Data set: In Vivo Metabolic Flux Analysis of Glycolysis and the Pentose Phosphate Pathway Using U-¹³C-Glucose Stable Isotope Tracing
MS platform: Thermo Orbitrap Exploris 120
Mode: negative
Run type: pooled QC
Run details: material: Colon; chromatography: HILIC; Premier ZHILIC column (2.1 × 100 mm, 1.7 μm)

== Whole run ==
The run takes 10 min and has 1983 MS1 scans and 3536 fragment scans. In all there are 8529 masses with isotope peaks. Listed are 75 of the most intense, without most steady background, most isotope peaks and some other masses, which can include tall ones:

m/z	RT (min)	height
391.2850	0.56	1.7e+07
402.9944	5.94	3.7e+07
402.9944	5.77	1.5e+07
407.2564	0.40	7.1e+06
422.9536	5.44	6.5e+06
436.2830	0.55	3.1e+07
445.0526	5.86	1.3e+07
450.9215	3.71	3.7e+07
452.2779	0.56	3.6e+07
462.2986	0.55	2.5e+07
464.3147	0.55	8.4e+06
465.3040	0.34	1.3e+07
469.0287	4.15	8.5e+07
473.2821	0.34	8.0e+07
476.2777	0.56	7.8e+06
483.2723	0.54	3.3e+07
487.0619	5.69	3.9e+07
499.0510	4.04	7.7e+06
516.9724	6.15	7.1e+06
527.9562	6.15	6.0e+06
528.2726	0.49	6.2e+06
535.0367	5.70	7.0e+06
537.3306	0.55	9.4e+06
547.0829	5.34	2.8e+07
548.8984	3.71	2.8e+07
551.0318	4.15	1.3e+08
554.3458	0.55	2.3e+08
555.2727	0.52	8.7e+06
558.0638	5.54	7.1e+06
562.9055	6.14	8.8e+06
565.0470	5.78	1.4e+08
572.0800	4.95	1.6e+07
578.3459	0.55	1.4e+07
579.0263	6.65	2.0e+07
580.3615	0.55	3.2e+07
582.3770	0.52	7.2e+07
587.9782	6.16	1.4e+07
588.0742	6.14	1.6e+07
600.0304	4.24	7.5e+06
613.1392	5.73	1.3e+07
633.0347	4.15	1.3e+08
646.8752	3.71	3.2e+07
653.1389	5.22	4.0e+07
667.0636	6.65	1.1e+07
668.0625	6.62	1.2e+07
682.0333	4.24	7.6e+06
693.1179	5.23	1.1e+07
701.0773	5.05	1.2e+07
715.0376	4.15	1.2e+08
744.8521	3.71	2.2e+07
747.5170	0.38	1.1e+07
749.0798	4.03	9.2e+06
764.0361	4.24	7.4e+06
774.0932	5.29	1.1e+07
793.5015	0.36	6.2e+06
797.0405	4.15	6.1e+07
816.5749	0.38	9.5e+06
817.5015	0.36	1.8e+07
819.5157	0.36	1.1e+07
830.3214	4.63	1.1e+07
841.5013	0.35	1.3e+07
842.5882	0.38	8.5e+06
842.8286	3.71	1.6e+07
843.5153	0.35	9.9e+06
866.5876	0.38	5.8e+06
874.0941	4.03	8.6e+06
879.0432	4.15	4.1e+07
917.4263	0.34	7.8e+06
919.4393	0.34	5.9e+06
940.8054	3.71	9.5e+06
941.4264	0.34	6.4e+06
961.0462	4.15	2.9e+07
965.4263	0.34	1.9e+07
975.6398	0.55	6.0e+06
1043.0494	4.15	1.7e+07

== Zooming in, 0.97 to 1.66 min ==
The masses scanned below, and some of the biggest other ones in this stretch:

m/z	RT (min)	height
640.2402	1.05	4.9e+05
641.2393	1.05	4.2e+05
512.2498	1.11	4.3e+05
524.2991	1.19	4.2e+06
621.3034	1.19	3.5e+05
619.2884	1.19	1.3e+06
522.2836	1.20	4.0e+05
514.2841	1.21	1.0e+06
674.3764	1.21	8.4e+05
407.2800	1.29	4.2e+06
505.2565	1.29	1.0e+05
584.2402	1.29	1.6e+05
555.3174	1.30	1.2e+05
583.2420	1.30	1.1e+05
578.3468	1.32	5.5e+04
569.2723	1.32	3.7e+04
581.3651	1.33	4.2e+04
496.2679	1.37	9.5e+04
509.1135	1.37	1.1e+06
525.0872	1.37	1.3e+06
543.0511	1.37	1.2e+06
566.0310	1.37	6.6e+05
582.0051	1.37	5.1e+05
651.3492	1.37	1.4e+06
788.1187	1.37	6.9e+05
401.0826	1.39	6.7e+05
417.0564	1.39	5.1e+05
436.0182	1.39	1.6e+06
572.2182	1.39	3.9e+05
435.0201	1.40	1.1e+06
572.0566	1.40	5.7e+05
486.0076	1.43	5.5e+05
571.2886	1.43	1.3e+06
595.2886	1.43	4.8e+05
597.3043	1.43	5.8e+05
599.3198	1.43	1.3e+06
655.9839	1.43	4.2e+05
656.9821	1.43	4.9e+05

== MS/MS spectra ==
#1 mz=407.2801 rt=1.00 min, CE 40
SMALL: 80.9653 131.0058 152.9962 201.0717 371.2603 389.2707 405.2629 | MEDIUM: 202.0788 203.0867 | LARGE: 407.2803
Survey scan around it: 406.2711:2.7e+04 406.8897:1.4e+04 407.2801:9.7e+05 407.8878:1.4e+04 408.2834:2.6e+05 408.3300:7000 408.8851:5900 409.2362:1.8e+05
Fragment formulas: 389.2707 C24H37O4-, 371.2603 C24H35O3-. Ion formula C24H39O5-; adduct and structure open.

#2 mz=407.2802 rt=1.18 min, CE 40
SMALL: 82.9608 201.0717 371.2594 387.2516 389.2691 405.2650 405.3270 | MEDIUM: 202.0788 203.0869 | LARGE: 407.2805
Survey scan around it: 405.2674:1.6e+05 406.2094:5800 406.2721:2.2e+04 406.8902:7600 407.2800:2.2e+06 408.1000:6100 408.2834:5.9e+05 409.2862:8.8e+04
Peaks explained: 389.2691 C24H37O4-, 371.2594 C24H35O3-. Ion formula C24H39O5-; adduct and structure open.

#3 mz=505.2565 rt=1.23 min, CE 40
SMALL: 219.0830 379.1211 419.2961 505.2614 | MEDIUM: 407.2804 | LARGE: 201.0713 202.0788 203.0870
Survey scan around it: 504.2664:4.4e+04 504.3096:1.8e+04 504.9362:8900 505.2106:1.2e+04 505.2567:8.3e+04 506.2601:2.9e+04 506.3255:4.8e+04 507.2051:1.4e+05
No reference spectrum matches. Ranked ion formulas (unconfirmed): C24H42O9P-, score 0.88. The first would be C24H43O9P as [M-H]-. Neutral losses: H3PO4 to 407.2804.

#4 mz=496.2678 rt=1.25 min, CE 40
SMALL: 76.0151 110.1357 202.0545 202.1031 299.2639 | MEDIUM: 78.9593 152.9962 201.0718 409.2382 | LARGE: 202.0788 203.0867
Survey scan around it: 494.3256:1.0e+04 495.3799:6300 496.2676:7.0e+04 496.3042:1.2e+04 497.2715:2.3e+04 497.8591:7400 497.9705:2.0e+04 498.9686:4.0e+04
Assigned ions: 152.9962 C3H6O5P-, 78.9593 O3P-. A weak lead: LPS 16:0, C22H44NO9P, [M-H]-. Estimated probability 0.65.

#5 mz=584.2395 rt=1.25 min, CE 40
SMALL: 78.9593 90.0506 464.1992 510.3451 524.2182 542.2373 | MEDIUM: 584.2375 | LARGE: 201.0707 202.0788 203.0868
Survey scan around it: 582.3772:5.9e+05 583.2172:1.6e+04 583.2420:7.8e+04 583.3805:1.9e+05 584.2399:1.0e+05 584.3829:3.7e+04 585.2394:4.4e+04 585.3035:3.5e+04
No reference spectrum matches. Ranked ion formulas (unconfirmed): C33H34N3O7-, score 0.35.

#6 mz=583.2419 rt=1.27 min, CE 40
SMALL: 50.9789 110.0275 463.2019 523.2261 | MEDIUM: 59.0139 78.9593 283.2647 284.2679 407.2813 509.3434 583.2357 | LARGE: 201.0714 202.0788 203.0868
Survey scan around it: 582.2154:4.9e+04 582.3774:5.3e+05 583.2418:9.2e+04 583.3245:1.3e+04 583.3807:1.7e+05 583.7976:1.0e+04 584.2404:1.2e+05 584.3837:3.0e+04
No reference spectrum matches. No formula scored well. Low-mass fragments fit 59.0139 C2H3O2-. The spectrum may be mixed.

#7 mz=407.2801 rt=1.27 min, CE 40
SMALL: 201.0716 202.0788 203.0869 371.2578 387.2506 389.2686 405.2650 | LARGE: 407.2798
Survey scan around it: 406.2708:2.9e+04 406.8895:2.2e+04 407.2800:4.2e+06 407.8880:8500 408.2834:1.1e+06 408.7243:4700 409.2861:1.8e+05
Ion formula C24H39O5-; adduct and structure open.

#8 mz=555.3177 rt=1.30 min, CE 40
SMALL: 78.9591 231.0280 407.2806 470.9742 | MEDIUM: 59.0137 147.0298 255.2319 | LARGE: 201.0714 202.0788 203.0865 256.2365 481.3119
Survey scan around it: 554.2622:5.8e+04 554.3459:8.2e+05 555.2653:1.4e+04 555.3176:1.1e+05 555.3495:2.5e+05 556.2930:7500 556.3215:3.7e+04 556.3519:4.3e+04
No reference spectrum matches. No formula scored well. Low-mass fragments fit 147.0298 C5H7O5-, 59.0137 C2H3O2-. The spectrum may be mixed.

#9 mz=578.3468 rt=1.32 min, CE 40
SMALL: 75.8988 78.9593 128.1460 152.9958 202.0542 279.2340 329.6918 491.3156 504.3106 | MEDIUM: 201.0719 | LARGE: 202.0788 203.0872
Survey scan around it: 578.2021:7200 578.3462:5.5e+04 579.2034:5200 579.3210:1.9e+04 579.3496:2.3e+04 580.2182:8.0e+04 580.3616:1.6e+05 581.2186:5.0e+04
Fragment formulas: 504.3106 C25H47NO7P-, 491.3156 C25H48O7P-, 279.2340 C18H31O2-, 152.9958 C3H6O5P-, 78.9593 O3P-. Tentative composition C28H53NO9P-. Estimated probability 0.83. Likely class: Glycerophospholipids.

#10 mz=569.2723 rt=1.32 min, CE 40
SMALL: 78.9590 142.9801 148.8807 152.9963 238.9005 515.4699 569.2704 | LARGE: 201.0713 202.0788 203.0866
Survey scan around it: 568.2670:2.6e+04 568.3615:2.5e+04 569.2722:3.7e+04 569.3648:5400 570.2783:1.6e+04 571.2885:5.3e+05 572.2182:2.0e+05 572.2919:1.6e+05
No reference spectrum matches. Ranked ion formulas (unconfirmed): C25H46O12P-, score 0.83. The first would be C25H47O12P as [M-H]-. Assuming C25H46O12P-: assigned ions: 152.9963 C3H6O5P-, 78.9590 O3P-.

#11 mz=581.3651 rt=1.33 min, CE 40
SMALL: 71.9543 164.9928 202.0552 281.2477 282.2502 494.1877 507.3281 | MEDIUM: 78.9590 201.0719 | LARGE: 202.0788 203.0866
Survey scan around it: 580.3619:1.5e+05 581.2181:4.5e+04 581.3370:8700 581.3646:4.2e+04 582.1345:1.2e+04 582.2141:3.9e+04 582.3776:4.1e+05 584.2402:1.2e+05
A weak lead: LPC 18:1, C26H52NO7P, [M+CH3COO]-. The selected precursor is its M+1 isotope peak. Estimated probability 0.54. The spectrum may be mixed.

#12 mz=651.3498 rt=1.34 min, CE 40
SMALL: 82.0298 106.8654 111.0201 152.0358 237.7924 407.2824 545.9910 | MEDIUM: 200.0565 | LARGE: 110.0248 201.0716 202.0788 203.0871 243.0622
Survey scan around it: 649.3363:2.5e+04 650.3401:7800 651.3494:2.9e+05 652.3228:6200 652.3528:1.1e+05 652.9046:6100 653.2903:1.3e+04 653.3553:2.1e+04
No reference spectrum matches. Ranked ion formulas (unconfirmed): C33H51N2O11-, score 0.46. Low-mass fragments fit 111.0201 C4H3N2O2-, 110.0248 C5H4NO2-.

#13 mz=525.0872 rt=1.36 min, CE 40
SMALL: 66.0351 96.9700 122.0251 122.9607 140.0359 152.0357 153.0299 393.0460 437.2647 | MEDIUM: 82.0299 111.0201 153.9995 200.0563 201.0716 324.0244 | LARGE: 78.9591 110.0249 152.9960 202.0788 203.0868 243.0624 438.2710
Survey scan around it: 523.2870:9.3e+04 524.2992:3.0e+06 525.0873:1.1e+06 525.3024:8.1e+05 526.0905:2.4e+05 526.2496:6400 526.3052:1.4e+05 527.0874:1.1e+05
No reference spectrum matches. Ranked ion formulas (unconfirmed): C16H22N4O14P-, score 0.14. Low-mass fragments fit 111.0201 C4H3N2O2-, 110.0249 C5H4NO2-, 82.0299 C4H4NO-, 66.0351 C4H4N-.

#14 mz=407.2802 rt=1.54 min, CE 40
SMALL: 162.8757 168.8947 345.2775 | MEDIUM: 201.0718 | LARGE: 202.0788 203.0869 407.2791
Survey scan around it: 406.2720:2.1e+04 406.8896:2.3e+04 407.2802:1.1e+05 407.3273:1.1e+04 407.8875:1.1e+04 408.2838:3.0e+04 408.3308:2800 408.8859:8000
Ion formula C24H39O5-; adduct and structure open.

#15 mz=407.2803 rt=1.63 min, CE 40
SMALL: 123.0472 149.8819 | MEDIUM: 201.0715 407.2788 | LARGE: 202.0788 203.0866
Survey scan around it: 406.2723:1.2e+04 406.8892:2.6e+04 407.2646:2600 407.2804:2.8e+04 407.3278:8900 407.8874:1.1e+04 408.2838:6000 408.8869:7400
Ion formula C24H39O5-; adduct and structure open. The spectrum may be mixed.

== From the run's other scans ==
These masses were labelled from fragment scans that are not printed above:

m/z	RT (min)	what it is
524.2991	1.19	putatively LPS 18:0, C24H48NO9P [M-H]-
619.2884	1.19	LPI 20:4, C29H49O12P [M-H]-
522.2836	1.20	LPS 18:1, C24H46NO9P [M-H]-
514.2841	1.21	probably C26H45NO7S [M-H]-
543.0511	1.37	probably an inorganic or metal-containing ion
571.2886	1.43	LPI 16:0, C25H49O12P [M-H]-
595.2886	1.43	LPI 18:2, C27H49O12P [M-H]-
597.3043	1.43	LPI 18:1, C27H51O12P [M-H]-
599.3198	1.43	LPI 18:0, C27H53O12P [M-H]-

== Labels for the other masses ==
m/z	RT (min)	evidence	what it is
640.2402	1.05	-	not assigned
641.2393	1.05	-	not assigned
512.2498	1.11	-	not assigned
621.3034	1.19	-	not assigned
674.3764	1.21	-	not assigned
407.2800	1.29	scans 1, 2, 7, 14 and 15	probably C24H39O5-
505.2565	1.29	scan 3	not assigned
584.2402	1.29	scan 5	not assigned
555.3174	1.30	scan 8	not assigned
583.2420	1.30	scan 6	not assigned
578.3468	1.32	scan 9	tentatively C28H53NO9P-
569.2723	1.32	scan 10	not assigned
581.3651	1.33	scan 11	perhaps an isotope peak of C28H55NO9P-
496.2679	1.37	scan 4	tentatively LPS 16:0, C22H44NO9P [M-H]-
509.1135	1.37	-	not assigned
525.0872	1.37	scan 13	not assigned
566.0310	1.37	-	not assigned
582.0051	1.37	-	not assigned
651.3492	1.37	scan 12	not assigned
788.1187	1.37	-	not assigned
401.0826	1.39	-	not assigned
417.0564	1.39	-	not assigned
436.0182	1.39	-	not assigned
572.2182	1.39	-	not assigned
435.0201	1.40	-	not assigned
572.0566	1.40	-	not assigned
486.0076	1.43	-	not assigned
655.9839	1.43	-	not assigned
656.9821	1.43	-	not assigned